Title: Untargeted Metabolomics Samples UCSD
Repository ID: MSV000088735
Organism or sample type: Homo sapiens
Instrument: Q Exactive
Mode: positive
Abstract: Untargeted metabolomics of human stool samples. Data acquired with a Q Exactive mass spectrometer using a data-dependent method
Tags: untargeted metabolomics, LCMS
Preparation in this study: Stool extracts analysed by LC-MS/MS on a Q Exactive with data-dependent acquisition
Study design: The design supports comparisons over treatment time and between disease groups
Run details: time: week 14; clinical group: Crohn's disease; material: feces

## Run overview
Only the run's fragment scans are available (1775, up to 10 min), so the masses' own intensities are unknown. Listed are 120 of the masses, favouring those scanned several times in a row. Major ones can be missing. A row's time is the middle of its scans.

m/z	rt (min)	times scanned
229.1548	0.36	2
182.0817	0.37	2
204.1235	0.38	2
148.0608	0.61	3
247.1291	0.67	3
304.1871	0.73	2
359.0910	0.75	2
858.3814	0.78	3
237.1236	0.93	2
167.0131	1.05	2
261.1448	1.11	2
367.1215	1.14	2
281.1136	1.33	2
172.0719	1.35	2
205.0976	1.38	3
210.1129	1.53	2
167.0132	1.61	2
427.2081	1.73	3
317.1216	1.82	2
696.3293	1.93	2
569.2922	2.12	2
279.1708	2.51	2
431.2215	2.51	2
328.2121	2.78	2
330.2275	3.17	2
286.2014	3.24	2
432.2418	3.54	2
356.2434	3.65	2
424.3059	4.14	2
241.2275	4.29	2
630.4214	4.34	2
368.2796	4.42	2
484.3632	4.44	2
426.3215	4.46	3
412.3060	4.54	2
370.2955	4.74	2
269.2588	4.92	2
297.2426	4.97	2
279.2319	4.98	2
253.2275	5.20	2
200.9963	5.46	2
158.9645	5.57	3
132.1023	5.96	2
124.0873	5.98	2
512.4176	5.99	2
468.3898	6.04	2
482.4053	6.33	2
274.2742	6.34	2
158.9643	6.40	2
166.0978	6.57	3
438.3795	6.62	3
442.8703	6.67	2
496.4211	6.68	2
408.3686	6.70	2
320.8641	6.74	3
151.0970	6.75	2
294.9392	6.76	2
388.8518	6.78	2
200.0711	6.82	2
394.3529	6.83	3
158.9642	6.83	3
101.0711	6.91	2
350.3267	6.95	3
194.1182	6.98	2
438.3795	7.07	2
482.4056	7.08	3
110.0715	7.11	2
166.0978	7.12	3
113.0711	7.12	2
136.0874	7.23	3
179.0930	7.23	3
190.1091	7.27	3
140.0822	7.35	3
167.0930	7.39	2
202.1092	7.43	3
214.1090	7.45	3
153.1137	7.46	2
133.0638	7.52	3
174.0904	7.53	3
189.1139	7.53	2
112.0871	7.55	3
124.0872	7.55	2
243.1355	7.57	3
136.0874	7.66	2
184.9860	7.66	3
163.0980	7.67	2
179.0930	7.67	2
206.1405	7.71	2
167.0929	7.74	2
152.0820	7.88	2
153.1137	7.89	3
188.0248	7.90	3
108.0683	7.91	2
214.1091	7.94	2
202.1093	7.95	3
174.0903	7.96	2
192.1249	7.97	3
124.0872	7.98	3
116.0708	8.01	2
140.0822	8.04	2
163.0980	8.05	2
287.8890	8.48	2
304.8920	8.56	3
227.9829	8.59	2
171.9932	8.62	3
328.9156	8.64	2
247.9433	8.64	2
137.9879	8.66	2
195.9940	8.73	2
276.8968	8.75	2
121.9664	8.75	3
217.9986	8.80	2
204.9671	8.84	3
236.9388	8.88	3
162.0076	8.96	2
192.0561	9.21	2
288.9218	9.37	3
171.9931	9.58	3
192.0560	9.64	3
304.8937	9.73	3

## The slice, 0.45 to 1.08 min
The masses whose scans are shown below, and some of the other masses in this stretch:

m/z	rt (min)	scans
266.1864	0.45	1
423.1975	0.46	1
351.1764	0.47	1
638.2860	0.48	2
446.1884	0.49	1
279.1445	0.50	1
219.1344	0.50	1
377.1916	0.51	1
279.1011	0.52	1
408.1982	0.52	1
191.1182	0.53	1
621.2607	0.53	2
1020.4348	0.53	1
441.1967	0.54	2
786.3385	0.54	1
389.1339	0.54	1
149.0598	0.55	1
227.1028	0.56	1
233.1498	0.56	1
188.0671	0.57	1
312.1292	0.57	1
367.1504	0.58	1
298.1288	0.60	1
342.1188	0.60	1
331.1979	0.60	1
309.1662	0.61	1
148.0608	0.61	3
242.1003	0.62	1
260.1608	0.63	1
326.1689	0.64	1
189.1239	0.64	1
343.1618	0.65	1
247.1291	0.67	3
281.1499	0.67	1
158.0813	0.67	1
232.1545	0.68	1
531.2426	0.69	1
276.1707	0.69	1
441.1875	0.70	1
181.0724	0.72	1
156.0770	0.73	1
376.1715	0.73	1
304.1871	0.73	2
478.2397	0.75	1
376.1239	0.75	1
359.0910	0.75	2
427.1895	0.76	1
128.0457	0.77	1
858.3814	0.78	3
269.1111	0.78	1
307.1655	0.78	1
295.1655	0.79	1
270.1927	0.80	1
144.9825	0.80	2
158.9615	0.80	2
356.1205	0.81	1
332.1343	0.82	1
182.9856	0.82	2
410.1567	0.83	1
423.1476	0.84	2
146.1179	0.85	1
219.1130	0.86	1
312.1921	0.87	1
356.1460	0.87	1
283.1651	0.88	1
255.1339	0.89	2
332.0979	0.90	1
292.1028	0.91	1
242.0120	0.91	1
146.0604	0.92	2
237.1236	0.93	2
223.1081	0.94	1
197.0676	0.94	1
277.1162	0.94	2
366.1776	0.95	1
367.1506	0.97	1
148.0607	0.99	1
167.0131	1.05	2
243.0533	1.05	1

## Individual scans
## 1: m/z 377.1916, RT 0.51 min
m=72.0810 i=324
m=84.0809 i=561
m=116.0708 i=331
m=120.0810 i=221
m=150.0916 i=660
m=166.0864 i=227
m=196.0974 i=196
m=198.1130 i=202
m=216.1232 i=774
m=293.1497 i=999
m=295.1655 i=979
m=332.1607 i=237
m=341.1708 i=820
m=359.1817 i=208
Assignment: Likely formula C16H28N2O8 ([M+H]+, ion C16H29N2O8+). Estimated probability 0.96. Likely class: Carboxylic acids and derivatives.
Peak assignments:
  m/z 72.0810 C4H10N+
  m/z 84.0809 C5H10N+
  m/z 116.0708 C5H10NO2+
  m/z 120.0810 C8H10N+
  m/z 150.0916 C9H12NO+
  m/z 166.0864 C9H12NO2+
  m/z 196.0974 C10H14NO3+ (C6H15NO5 lost)
  m/z 198.1130 C10H16NO3+ (C6H13NO5 lost)
  m/z 216.1232 C10H18NO4+ (C6H11NO4 lost)
  m/z 293.1497 C15H21N2O4+
  m/z 295.1655 C15H23N2O4+
  m/z 341.1708 C16H25N2O6+ (2 H2O lost)
  m/z 359.1817 C16H27N2O7+ (H2O lost)

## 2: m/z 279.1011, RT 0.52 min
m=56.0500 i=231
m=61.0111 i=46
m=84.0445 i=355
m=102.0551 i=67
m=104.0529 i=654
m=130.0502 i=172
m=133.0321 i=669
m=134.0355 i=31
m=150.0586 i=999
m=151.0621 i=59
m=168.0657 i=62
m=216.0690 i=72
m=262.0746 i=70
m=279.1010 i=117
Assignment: gamma-Glutamylmethionine, C10H18N2O5S, [M+H]+, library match (level 2). SMILES C(=O)(CCC(N)C(=O)O)NC(CCSC)C(=O)O.
Peak assignments:
  m/z 56.0500 C3H6N+
  m/z 61.0111 C2H5S+
  m/z 84.0445 C4H6NO+ (C6H13NO4S lost)
  m/z 102.0551 C4H8NO2+ (C6H11NO3S lost)
  m/z 104.0529 C4H10NS+ (C6H9NO5 lost)
  m/z 130.0502 C5H8NO3+ (C5H11NO2S lost)
  m/z 133.0321 C5H9O2S+ (C5H10N2O3 lost)
  m/z 150.0586 C5H12NO2S+ (C5H7NO3 lost)
  m/z 168.0657 C8H10NO3+
  m/z 216.0690 C9H14NO3S+ (CH5NO2 lost)
  m/z 262.0746 C10H16NO5S+ (NH3 lost)
  m/z 279.1010 precursor

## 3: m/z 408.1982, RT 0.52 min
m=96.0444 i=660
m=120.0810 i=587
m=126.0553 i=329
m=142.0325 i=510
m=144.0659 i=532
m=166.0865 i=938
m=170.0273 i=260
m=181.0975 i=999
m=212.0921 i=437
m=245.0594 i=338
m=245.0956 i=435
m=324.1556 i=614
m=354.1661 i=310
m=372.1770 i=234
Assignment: Likely formula C16H29N3O9 ([M+H]+, ion C16H30N3O9+). Estimated probability 0.93.
Peak assignments:
  m/z 96.0444 C5H6NO+
  m/z 120.0810 C8H10N+
  m/z 126.0553 C6H8NO2+
  m/z 144.0659 C6H10NO3+
  m/z 166.0865 C9H12NO2+
  m/z 181.0975 C9H13N2O2+
  m/z 212.0921 C10H14NO4+ (C6H16N2O5 lost)
  m/z 324.1556 C15H22N3O5+
  m/z 354.1661 C16H24N3O6+ (3 H2O lost)
  m/z 372.1770 C16H26N3O7+ (2 H2O lost)

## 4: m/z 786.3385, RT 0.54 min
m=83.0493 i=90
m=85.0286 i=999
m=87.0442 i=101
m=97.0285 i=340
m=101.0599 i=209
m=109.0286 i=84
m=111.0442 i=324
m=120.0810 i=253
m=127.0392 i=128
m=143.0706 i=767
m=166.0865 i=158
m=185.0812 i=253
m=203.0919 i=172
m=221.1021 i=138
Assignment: By mass alone: 143.0706 C7H11O3+, 127.0392 C6H7O3+, 120.0810 C8H10N+, 111.0442 C6H7O2+, 109.0286 C6H5O2+, 101.0599 C5H9O2+, 97.0285 C5H5O2+, 87.0442 C4H7O2+, 85.0286 C4H5O2+, 83.0493 C5H7O+. Often a marker: 120.0810 (phenylalanine immonium); isomers are possible. No formula scored well. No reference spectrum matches.

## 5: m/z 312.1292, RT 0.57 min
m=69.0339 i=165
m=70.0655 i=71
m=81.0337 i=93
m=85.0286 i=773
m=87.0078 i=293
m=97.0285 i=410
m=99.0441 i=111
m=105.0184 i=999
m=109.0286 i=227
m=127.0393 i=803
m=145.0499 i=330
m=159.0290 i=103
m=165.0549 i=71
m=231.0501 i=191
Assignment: Likely formula C11H18O9 ([M+NH4]+, ion C11H22NO9+). Estimated probability 0.98. Likely class: Organooxygen compounds.
Peak assignments:
  m/z 69.0339 C4H5O+
  m/z 81.0337 C5H5O+
  m/z 85.0286 C4H5O2+
  m/z 87.0078 C3H3O3+
  m/z 97.0285 C5H5O2+
  m/z 99.0441 C5H7O2+
  m/z 105.0184 C3H5O4+
  m/z 109.0286 C6H5O2+
  m/z 127.0393 C6H7O3+
  m/z 145.0499 C6H9O4+ (C5H13NO5 lost)
  m/z 159.0290 C6H7O5+
  m/z 165.0549 C9H9O3+
  m/z 231.0501 C9H11O7+
Possible structures for C11H18O9 [M+NH4]+ (probability):
  CCOC1OC(COC(=O)CC(=O)O)C(O)C(O)C1O (in silico), p=0.19
  other, p=0.81

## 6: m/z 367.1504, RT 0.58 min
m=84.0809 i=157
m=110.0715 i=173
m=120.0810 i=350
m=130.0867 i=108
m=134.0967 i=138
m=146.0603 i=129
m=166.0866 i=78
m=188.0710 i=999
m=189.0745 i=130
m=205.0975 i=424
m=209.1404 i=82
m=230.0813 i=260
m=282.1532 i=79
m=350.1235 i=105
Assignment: Likely formula C17H22N2O7 ([M+H]+, ion C17H23N2O7+). Estimated probability 0.94.
Peak assignments:
  m/z 84.0809 C5H10N+
  m/z 120.0810 C8H10N+
  m/z 130.0867 C6H12NO2+
  m/z 134.0967 C9H12N+
  m/z 146.0603 C9H8NO+
  m/z 166.0866 C9H12NO2+
  m/z 188.0710 C11H10NO2+ (C6H13NO5 lost)
  m/z 205.0975 C11H13N2O2+ (C6H10O5 lost)
  m/z 230.0813 C13H12NO3+ (C4H11NO4 lost)
  m/z 350.1235 C17H20NO7+ (NH3 lost)

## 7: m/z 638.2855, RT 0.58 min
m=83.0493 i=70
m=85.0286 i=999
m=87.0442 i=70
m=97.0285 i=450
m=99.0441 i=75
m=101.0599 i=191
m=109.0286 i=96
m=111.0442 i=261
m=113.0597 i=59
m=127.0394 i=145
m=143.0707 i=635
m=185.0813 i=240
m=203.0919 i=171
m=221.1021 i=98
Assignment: Likely formula C24H44O18 ([M+NH4]+, ion C24H48NO18+). Estimated probability 0.88. Likely class: Organooxygen compounds.
Peak assignments:
  m/z 83.0493 C5H7O+
  m/z 85.0286 C4H5O2+
  m/z 87.0442 C4H7O2+
  m/z 97.0285 C5H5O2+
  m/z 99.0441 C5H7O2+
  m/z 101.0599 C5H9O2+
  m/z 109.0286 C6H5O2+
  m/z 111.0442 C6H7O2+
  m/z 113.0597 C6H9O2+
  m/z 127.0394 C6H7O3+
  m/z 143.0707 C7H11O3+
  m/z 185.0813 C9H13O4+
  m/z 203.0919 C9H15O5+
  m/z 221.1021 C9H17O6+

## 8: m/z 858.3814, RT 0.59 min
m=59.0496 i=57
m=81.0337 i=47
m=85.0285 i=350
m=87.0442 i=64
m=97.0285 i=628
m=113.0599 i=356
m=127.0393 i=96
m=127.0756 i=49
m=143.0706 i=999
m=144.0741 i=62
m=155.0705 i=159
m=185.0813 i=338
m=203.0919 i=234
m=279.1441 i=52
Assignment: Ion formula probably C33H64NO24+. Estimated probability 0.58.
Peak assignments:
  m/z 59.0496 C3H7O+
  m/z 81.0337 C5H5O+
  m/z 85.0285 C4H5O2+
  m/z 87.0442 C4H7O2+
  m/z 97.0285 C5H5O2+
  m/z 113.0599 C6H9O2+
  m/z 127.0393 C6H7O3+
  m/z 127.0756 C7H11O2+
  m/z 143.0706 C7H11O3+
  m/z 155.0705 C8H11O3+
  m/z 185.0813 C9H13O4+
  m/z 203.0919 C9H15O5+
  m/z 279.1441 C12H23O7+

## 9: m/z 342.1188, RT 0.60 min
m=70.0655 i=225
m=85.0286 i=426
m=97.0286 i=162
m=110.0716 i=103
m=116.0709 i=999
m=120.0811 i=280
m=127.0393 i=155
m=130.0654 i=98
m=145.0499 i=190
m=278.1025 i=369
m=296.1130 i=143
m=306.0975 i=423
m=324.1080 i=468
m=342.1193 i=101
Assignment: Likely formula C15H19NO8 ([M+H]+, ion C15H20NO8+). Estimated probability 0.95. Likely class: Carboxylic acids and derivatives.
Peak assignments:
  m/z 70.0655 C4H8N+
  m/z 85.0286 C4H5O2+
  m/z 97.0286 C5H5O2+
  m/z 116.0709 C5H10NO2+
  m/z 120.0811 C8H10N+
  m/z 127.0393 C6H7O3+
  m/z 130.0654 C9H8N+
  m/z 145.0499 C6H9O4+ (C9H11NO4 lost)
  m/z 278.1025 C14H16NO5+ (CH2O2 + H2O lost)
  m/z 296.1130 C14H18NO6+ (CH2O2 lost)
  m/z 306.0975 C15H16NO6+ (2 H2O lost)
  m/z 324.1080 C15H18NO7+ (H2O lost)
  m/z 342.1193 precursor
Possible structures for C15H19NO8 [M+H]+ (probability):
  O=C(O)C(Cc1ccccc1)NC(=O)C1OC(O)C(O)C(O)C1O (in silico), p=0.15
  O=C(O)C(Cc1ccccc1)NCC(=O)C(O)C(O)C(O)C(=O)O, p=0.05
  other, p=0.80

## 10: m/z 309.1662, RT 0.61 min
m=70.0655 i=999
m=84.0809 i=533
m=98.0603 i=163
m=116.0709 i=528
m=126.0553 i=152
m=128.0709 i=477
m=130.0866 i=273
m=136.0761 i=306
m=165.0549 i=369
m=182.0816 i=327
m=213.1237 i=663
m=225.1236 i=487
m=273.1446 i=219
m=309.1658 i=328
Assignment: Likely formula C12H24N2O7 ([M+H]+, ion C12H25N2O7+). Estimated probability 0.97.
Peak assignments:
  m/z 70.0655 C4H8N+
  m/z 84.0809 C5H10N+
  m/z 98.0603 C5H8NO+
  m/z 116.0709 C5H10NO2+ (C7H15NO5 lost)
  m/z 126.0553 C6H8NO2+
  m/z 128.0709 C6H10NO2+ (C6H15NO5 lost)
  m/z 130.0866 C6H12NO2+ (C6H13NO5 lost)
  m/z 136.0761 C8H10NO+
  m/z 165.0549 C9H9O3+
  m/z 182.0816 C9H12NO3+
  m/z 213.1237 C10H17N2O3+
  m/z 225.1236 C11H17N2O3+
  m/z 273.1446 C12H21N2O5+ (2 H2O lost)
  m/z 309.1658 precursor
Possible structures for C12H24N2O7 [M+H]+ (probability):
  fructosyl-lysine, NC(CCCCNCC(=O)C(O)C(O)C(O)CO)C(=O)O, p=0.19
  NC(CCCCNC(C=O)C(O)C(O)C(O)CO)C(=O)O, p=0.04
  Glucoselysine, NC(CCCCNC1C(O)OC(CO)C(O)C1O)C(=O)O, p=0.04
  NCCCCC(NC(C=O)C(O)C(O)C(O)CO)C(=O)O (in silico), p=0.03
  other, p=0.70

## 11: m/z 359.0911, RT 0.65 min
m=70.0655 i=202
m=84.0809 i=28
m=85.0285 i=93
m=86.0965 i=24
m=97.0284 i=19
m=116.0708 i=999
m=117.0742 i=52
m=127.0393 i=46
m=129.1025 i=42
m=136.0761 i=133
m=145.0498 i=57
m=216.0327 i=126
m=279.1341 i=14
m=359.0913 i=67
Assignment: Likely formula C14H18N2O7S ([M+H]+, ion C14H19N2O7S+). Estimated probability 0.99. Likely class: Carboxylic acids and derivatives.
Peak assignments:
  m/z 70.0655 C4H8N+
  m/z 85.0285 C4H5O2+
  m/z 116.0708 C5H10NO2+
  m/z 127.0393 C6H7O3+
  m/z 129.1025 C6H13N2O+
  m/z 136.0761 C8H10NO+
  m/z 145.0498 C6H9O4+
  m/z 216.0327 C8H10NO4S+ (C6H9NO3 lost)
  m/z 359.0913 precursor
Possible structures for C14H18N2O7S [M+H]+ (probability):
  NC(Cc1ccc(OS(=O)(=O)O)cc1)C(=O)N1CCCC1C(=O)O (in silico), p=0.21
  other, p=0.79

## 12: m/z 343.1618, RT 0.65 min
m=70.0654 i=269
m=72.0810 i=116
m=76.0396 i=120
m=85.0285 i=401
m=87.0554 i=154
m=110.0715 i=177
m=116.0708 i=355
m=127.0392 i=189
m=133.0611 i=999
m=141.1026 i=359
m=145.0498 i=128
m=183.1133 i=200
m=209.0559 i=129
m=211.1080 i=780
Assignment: Likely formula C14H22N4O6 ([M+H]+, ion C14H23N4O6+). Estimated probability 0.77.
Peak assignments:
  m/z 70.0654 C4H8N+
  m/z 72.0810 C4H10N+
  m/z 76.0396 C2H6NO2+
  m/z 85.0285 C4H5O2+
  m/z 87.0554 C3H7N2O+
  m/z 110.0715 C5H8N3+
  m/z 116.0708 C5H10NO2+
  m/z 127.0392 C6H7O3+
  m/z 133.0611 C4H9N2O3+
  m/z 141.1026 C7H13N2O+
  m/z 145.0498 C6H9O4+ (C8H14N4O2 lost)
  m/z 183.1133 C9H15N2O2+ (C5H8N2O4 lost)
  m/z 209.0559 C9H9N2O4+ (C5H14N2O2 lost)
  m/z 211.1080 C10H15N2O3+ (C4H8N2O3 lost)

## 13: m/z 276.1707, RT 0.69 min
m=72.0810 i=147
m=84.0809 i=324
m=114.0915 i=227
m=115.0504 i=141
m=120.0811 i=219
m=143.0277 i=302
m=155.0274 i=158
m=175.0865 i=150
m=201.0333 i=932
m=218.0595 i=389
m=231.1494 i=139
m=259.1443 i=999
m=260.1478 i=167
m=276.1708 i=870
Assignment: Ion formula probably C15H22N3O2+. Estimated probability 0.80.
Peak assignments:
  m/z 72.0810 C4H10N+
  m/z 84.0809 C5H10N+ (C10H12N2O2 lost)
  m/z 114.0915 C6H12NO+ (C9H10N2O lost)
  m/z 115.0504 C4H7N2O2+ (C11H15N lost)
  m/z 120.0811 C8H10N+ (C7H12N2O2 lost)
  m/z 175.0865 C10H11N2O+ (C5H11NO lost)
  m/z 231.1494 C14H19N2O+ (CH3NO lost)
  m/z 259.1443 C15H19N2O2+ (NH3 lost)
  m/z 276.1708 precursor

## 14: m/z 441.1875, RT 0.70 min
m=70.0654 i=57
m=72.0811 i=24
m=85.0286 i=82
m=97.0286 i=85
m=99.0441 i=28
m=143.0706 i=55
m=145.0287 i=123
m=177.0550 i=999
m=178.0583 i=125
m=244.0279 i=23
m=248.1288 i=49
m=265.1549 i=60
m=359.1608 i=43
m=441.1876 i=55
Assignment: Likely formula C20H28N2O9 ([M+H]+, ion C20H29N2O9+). A better scan would help confirm this. Estimated probability 0.75.
Peak assignments:
  m/z 70.0654 C4H8N+
  m/z 85.0286 C4H5O2+
  m/z 97.0286 C5H5O2+
  m/z 143.0706 C7H11O3+
  m/z 145.0287 C9H5O2+
  m/z 177.0550 C10H9O3+
  m/z 248.1288 C14H18NO3+ (C6H11NO6 lost)
  m/z 265.1549 C14H21N2O3+ (C6H8O6 lost)
  m/z 359.1608 C19H23N2O5+
  m/z 441.1876 precursor
Possible structures for C20H28N2O9 [M+H]+ (probability):
  O=C(CNC(Cc1ccc(O)cc1)C(=O)N1CCCC1C(=O)O)C(O)C(O)C(O)CO (in silico), p=0.06
  O=C(O)C1CCCN1C(=O)C(Cc1ccc(O)cc1)NCC1(O)OC(CO)C(O)C1O (in silico), p=0.04
  other, p=0.90

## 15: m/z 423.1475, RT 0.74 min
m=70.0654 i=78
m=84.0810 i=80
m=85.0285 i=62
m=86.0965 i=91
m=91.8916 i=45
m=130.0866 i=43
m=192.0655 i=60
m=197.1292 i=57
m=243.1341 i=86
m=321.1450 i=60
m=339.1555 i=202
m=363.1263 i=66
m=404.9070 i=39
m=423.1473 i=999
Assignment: Losses from the precursor: C2H4O2 to 363.1263. By mass alone: 130.0866 C6H12NO2+, 86.0965 C5H12N+, 85.0285 C4H5O2+, 84.0810 C5H10N+, 70.0654 C4H8N+. Often a marker: 86.0965 (leucine or isoleucine immonium), 84.0810 (lysine or pipecolate immonium), 70.0654 (proline immonium); isomers are possible. No formula scored well. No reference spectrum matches.

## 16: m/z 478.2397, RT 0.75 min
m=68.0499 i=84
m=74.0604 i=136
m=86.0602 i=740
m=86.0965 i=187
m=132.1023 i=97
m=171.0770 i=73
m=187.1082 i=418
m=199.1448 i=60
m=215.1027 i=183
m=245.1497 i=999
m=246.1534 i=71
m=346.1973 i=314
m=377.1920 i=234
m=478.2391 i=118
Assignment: Losses from the precursor: C5H8O4 to 346.1973. Tentative formulas, best first: C20H36N3O10+ 0.61. The first would be C20H35N3O10 as [M+H]+. If C20H36N3O10+: assigned product ions: 377.1920 C16H29N2O8+, 346.1973 C15H28N3O6+, 245.1497 C11H21N2O4+, 215.1027 C9H15N2O4+, 199.1448 C10H19N2O2+, 187.1082 C8H15N2O3+, 171.0770 C7H11N2O3+, 132.1023 C6H14NO2+, 86.0965 C5H12N+, 86.0602 C4H8NO+, 74.0604 C3H8NO+, 68.0499 C4H6N+. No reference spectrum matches.

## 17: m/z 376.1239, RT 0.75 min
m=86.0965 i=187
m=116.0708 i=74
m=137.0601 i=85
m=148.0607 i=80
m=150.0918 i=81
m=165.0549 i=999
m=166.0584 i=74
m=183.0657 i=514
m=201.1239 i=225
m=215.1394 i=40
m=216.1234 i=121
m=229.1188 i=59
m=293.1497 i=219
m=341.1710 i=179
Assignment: Likely formula C15H18O10 ([M+NH4]+, ion C15H22NO10+). Estimated probability 0.96. Likely class: Organooxygen compounds.
Peak assignments:
  m/z 137.0601 C8H9O2+
  m/z 150.0918 C9H12NO+
  m/z 165.0549 C9H9O3+
  m/z 183.0657 C9H11O4+ (C6H11NO6 lost)
  m/z 216.1234 C10H18NO4+ (C5H4O6 lost)

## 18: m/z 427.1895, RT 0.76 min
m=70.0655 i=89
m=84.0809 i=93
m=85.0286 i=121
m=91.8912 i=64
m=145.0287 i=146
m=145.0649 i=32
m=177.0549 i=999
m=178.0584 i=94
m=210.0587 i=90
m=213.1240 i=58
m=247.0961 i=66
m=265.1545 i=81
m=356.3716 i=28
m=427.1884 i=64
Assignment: By mass alone: 85.0286 C4H5O2+, 84.0809 C5H10N+, 70.0655 C4H8N+. Tentative formulas, best first: C20H31N2O6S+ 0.17. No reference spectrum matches.

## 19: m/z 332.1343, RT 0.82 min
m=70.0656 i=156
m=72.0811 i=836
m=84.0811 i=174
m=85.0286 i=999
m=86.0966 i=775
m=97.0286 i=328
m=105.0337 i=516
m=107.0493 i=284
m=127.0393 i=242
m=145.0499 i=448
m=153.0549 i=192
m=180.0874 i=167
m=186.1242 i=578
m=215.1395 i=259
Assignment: Composition C14H22NO8+; not identified further. Estimated probability 0.99.
Peak assignments:
  m/z 85.0286 C4H5O2+
  m/z 97.0286 C5H5O2+
  m/z 105.0337 C7H5O+
  m/z 107.0493 C7H7O+
  m/z 127.0393 C6H7O3+
  m/z 145.0499 C6H9O4+ (C8H13NO4 lost)
  m/z 153.0549 C8H9O3+ (C6H13NO5 lost)
  m/z 180.0874 C6H14NO5+ (C8H8O3 lost)

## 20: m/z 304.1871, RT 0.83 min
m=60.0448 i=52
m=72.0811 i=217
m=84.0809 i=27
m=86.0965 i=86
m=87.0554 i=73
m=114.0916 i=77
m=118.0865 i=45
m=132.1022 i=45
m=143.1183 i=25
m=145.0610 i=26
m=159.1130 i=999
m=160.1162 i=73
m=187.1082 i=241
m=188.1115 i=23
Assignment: Tentatively Ser-Val-Val, CC(C)C(NC(=O)C(NC(=O)C(N)CO)C(C)C)C(=O)O or a related isomer (C13H25N3O5, [M+H]+). Estimated probability 0.66.
Peak assignments:
  m/z 60.0448 C2H6NO+
  m/z 72.0811 C4H10N+
  m/z 86.0965 C5H12N+
  m/z 87.0554 C3H7N2O+
  m/z 114.0916 C6H12NO+ (C7H14N2O4 lost)
  m/z 118.0865 C5H12NO2+ (C8H14N2O3 lost)
  m/z 132.1022 C6H14NO2+ (C7H12N2O3 lost)
  m/z 159.1130 C7H15N2O2+ (C6H11NO3 lost)
  m/z 187.1082 C8H15N2O3+ (C5H11NO2 lost)

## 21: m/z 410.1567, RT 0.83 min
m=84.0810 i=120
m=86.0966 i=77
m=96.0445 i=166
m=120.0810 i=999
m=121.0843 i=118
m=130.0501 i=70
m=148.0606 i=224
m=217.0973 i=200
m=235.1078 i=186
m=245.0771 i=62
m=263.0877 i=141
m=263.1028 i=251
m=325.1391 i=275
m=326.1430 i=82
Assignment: [M+H]+ of C18H23N3O8; probably Phe-Asp-Glu, NC(Cc1ccccc1)C(=O)NC(CC(=O)O)C(=O)NC(CCC(=O)O)C(=O)O or a near isomer. Estimated probability 0.71. Likely class: Polypeptides.
Peak assignments:
  m/z 84.0810 C5H10N+
  m/z 86.0966 C5H12N+
  m/z 96.0445 C5H6NO+
  m/z 120.0810 C8H10N+
  m/z 130.0501 C5H8NO3+
  m/z 148.0606 C5H10NO4+
  m/z 217.0973 C12H13N2O2+ (C6H11NO6 lost)
  m/z 235.1078 C12H15N2O3+ (C6H9NO5 lost)
  m/z 245.0771 C9H13N2O6+ (C9H11NO2 lost)
  m/z 263.0877 C9H15N2O7+ (C9H9NO lost)
  m/z 263.1028 C13H15N2O4+ (C5H9NO4 lost)
  m/z 325.1391 C15H21N2O6+ (C3H3NO2 lost)

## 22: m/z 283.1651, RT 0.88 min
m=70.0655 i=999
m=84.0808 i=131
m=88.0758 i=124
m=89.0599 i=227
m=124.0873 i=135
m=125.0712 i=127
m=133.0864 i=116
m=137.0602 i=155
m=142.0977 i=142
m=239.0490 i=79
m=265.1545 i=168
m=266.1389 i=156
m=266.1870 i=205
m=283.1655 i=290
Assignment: Likely formula C14H22N2O4 ([M+H]+, ion C14H23N2O4+). Estimated probability 0.76.
Peak assignments:
  m/z 70.0655 C4H8N+
  m/z 84.0808 C5H10N+ (C9H13NO4 lost)
  m/z 88.0758 C4H10NO+ (C10H13NO3 lost)
  m/z 125.0712 C6H9N2O+ (C8H14O3 lost)
  m/z 137.0602 C8H9O2+ (C6H14N2O2 lost)
  m/z 265.1545 C14H21N2O3+ (H2O lost)
  m/z 266.1389 C14H20NO4+ (NH3 lost)
  m/z 283.1655 precursor
Possible structures for C14H22N2O4 [M+H]+ (probability):
  COc1cc(CCC(=O)NCC(O)CCN)ccc1O (in silico), p=0.17
  other, p=0.83

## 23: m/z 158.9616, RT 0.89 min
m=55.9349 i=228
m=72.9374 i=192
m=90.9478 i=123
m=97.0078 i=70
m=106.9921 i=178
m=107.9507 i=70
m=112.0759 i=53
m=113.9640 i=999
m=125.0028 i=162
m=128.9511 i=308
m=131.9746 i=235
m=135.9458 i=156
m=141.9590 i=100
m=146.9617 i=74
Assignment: Reads as salt cluster ion. Estimated probability 0.80.

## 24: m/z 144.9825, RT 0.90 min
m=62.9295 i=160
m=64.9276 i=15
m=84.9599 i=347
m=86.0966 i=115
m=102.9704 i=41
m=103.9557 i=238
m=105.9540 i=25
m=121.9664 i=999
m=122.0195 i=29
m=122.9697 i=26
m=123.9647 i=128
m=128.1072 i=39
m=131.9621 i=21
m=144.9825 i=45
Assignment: Reads as inorganic or metal-containing ion. Estimated probability 0.80.

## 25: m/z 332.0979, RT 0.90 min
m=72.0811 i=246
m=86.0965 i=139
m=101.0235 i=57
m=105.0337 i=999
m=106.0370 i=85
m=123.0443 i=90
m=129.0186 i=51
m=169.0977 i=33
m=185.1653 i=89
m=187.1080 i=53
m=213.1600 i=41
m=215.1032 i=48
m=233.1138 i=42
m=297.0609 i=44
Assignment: Composition C13H18NO9+; not identified further. Estimated probability 0.99. Likely class: Organooxygen compounds.
Peak assignments:
  m/z 101.0235 C4H5O3+
  m/z 105.0337 C7H5O+
  m/z 123.0443 C7H7O2+
  m/z 129.0186 C5H5O4+
  m/z 297.0609 C13H13O8+ (H2O + NH3 lost)

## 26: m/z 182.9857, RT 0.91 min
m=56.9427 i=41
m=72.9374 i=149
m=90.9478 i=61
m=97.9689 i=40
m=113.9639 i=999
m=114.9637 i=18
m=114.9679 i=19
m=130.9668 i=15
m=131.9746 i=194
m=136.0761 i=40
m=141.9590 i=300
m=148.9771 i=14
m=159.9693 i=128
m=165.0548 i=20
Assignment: Reads as inorganic or metal-containing ion. Estimated probability 0.80.

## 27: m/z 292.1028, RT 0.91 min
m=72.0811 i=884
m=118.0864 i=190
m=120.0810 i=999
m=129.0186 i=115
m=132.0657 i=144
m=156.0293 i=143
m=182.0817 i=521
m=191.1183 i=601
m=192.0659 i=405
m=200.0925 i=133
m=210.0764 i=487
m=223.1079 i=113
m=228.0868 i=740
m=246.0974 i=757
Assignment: Composition C11H18NO8+; not identified further. Estimated probability 1.00. Likely class: Carboxylic acids and derivatives.
Peak assignments:
  m/z 72.0811 C4H10N+
  m/z 118.0864 C5H12NO2+ (C6H6O6 lost)
  m/z 120.0810 C8H10N+ (C3H8O8 lost)
  m/z 129.0186 C5H5O4+ (C6H13NO4 lost)
  m/z 132.0657 C5H10NO3+ (C6H8O5 lost)
  m/z 156.0293 C6H6NO4+ (C5H12O4 lost)
  m/z 182.0817 C9H12NO3+ (C2H6O5 lost)
  m/z 192.0659 C10H10NO3+
  m/z 200.0925 C9H14NO4+ (C2H4O4 lost)
  m/z 210.0764 C10H12NO4+
  m/z 228.0868 C10H14NO5+ (CH2O2 + H2O lost)
  m/z 246.0974 C10H16NO6+ (CH2O2 lost)

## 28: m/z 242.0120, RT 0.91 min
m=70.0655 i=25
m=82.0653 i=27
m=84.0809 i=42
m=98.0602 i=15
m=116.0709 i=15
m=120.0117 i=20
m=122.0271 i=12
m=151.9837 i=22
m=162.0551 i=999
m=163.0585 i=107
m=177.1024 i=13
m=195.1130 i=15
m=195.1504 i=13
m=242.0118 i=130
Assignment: Likely formula C9H7NO5S ([M+H]+, ion C9H8NO5S+). Estimated probability 0.96.
Peak assignments:
  m/z 162.0551 C9H8NO2+ (SO3 lost)
  m/z 242.0118 precursor
Possible structures for C9H7NO5S [M+H]+ (probability):
  (8-hydroxyquinolin-5-yl) hydrogen sulfate, O=S(=O)(O)Oc1ccc(O)c2ncccc12, p=0.18
  other, p=0.82

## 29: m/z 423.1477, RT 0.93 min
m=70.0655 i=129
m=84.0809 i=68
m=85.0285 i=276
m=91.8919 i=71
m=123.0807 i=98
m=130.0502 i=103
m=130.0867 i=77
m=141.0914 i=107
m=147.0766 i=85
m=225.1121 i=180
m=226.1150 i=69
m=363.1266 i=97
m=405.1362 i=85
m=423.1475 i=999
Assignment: Losses from the precursor: C2H4O2 to 363.1266. By mass alone: 147.0766 C5H11N2O3+, 141.0914 C8H13O2+, 130.0867 C6H12NO2+, 130.0502 C5H8NO3+, 123.0807 C8H11O+, 85.0285 C4H5O2+, 84.0809 C5H10N+, 70.0655 C4H8N+. Often a marker: 84.0809 (lysine or pipecolate immonium), 70.0655 (proline immonium); isomers are possible. Tentative formulas, best first: C13H23N6O10+ 0.17. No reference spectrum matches.

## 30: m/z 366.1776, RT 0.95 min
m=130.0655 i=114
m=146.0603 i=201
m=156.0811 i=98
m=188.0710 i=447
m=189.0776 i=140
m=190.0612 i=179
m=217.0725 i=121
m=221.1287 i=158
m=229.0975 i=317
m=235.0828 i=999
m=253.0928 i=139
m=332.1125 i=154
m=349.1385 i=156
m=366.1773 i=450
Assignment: By mass alone: 156.0811 C11H10N+, 130.0655 C9H8N+. No formula scored well. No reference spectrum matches.

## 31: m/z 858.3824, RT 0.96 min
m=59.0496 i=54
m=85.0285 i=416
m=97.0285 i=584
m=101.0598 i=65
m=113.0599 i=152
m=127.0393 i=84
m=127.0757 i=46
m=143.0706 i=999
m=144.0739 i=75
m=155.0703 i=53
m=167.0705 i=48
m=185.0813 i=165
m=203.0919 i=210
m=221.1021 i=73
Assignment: Ion formula probably C33H64NO24+. Estimated probability 0.58.
Peak assignments:
  m/z 59.0496 C3H7O+
  m/z 85.0285 C4H5O2+
  m/z 97.0285 C5H5O2+
  m/z 101.0598 C5H9O2+
  m/z 113.0599 C6H9O2+
  m/z 127.0393 C6H7O3+
  m/z 127.0757 C7H11O2+
  m/z 143.0706 C7H11O3+
  m/z 155.0703 C8H11O3+
  m/z 167.0705 C9H11O3+
  m/z 185.0813 C9H13O4+
  m/z 203.0919 C9H15O5+
  m/z 221.1021 C9H17O6+

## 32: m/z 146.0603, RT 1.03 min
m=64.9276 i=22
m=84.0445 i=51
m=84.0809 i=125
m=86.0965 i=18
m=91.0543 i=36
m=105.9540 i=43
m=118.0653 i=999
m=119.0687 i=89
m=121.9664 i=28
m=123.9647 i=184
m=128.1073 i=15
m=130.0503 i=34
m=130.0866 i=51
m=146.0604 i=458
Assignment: Composition C9H8NO+; not identified further. Estimated probability 0.98. Likely class: Indoles and derivatives. A better scan would help confirm this.
Peak assignments:
  m/z 118.0653 C8H8N+ (CO lost)
  m/z 146.0604 precursor

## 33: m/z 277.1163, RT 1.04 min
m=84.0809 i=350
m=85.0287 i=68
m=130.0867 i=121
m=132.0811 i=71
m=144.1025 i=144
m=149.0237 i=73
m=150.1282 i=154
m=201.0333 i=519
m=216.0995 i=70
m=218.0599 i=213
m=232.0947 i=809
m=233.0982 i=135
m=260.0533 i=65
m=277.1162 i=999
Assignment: Ion formula probably C12H18N2NaO4+. Estimated probability 0.63.
Peak assignments:
  m/z 84.0809 C5H10N+ (C7H8NNaO4 lost)
  m/z 85.0287 C4H5O2+ (C8H13N2NaO2 lost)
  m/z 130.0867 C6H12NO2+ (C6H6NNaO2 lost)
  m/z 132.0811 C9H10N+ (C3H8NNaO4 lost)
  m/z 144.1025 C7H14NO2+ (C5H4NNaO2 lost)
  m/z 149.0237 C8H5O3+
  m/z 150.1282 C10H16N+ (C2H2NNaO4 lost)
  m/z 216.0995 C11H15NNaO2+ (CH3NO2 lost)
  m/z 232.0947 C11H15NNaO3+ (CH3NO lost)
  m/z 277.1162 precursor

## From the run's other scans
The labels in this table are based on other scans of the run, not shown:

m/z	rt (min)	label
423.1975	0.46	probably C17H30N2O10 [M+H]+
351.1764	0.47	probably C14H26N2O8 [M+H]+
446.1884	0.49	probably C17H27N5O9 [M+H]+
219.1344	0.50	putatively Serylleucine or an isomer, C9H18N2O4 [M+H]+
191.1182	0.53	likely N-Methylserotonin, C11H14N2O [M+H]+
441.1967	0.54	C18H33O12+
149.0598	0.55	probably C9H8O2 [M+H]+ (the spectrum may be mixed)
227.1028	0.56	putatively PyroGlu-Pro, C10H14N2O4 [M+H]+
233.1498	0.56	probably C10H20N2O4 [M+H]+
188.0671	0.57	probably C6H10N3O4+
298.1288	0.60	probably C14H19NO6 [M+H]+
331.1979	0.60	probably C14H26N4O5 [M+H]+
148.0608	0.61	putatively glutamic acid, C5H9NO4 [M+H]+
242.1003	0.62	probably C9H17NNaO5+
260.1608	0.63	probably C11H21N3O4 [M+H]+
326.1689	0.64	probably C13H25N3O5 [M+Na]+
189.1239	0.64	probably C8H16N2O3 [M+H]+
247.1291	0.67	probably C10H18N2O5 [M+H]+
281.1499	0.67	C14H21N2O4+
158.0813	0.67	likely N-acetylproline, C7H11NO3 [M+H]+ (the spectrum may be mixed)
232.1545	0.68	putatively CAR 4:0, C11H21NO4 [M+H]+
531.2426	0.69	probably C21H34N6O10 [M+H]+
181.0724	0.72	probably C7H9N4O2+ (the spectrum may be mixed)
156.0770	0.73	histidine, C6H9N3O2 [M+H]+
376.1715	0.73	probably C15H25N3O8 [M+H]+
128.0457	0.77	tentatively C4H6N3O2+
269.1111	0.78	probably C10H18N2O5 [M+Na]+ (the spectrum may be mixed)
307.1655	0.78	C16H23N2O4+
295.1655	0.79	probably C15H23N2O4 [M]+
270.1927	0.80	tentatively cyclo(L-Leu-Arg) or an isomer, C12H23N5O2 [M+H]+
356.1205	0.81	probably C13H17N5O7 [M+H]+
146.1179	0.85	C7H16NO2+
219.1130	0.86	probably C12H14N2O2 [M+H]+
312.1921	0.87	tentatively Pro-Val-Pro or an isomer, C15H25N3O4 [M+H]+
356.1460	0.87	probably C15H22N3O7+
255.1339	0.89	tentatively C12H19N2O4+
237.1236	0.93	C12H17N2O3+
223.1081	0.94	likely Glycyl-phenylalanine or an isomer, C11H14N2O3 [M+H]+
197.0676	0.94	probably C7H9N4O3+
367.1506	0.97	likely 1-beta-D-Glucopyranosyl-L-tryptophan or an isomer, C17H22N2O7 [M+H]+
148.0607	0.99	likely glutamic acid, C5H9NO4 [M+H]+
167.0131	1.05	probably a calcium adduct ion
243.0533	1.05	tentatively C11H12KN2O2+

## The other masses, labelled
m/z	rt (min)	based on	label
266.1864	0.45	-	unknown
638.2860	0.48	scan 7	probably C24H44O18 [M+NH4]+
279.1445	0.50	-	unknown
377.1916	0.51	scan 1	probably C16H28N2O8 [M+H]+
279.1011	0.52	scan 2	putatively gamma-Glutamylmethionine, C10H18N2O5S [M+H]+
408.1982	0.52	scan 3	probably C16H29N3O9 [M+H]+
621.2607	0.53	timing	probably [M+H]+ of the molecule that gives 638.2860 (C24H44O18)
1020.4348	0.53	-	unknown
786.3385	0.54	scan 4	unknown
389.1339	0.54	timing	probably [M+Na]+ of the molecule that gives 367.1504 (C17H22N2O7)
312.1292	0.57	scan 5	probably C11H18O9 [M+NH4]+
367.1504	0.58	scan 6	probably C17H22N2O7 [M+H]+
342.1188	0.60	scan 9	probably C15H19NO8 [M+H]+
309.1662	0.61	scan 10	probably C12H24N2O7 [M+H]+
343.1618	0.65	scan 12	probably C14H22N4O6 [M+H]+
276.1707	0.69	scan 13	tentatively C15H22N3O2+
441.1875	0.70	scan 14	probably C20H28N2O9 [M+H]+
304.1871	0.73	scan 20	tentatively Ser-Val-Val or an isomer, C13H25N3O5 [M+H]+
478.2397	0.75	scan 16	unknown
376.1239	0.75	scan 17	probably C15H18O10 [M+NH4]+
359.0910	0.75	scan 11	probably C14H18N2O7S [M+H]+
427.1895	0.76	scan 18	unknown
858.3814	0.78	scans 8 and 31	tentatively C33H64NO24+
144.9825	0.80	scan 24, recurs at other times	probably an inorganic or metal-containing ion (perhaps background, or a peak's tail)
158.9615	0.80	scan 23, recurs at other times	probably a salt cluster ion (perhaps background, or a peak's tail)
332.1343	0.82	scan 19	C14H22NO8+
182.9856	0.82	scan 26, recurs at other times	probably an inorganic or metal-containing ion (perhaps background, or a peak's tail)
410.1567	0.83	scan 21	likely Phe-Asp-Glu or an isomer, C18H23N3O8 [M+H]+
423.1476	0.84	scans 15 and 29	unknown
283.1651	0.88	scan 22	probably C14H22N2O4 [M+H]+
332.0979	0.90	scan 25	C13H18NO9+
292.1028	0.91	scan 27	C11H18NO8+
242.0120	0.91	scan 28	probably C9H7NO5S [M+H]+
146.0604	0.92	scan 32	probably C9H8NO+
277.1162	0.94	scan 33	tentatively C12H18N2NaO4+
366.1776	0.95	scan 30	unknown

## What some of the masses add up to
- At 0.48 min, 2 masses probably come from one molecule, C24H44O18: 638.2860 [M+NH4]+ and 621.2607 [M+H]+.
- At 0.58 min, 2 masses probably come from one molecule, C17H22N2O7: 367.1504 [M+H]+ and 389.1339 [M+Na]+.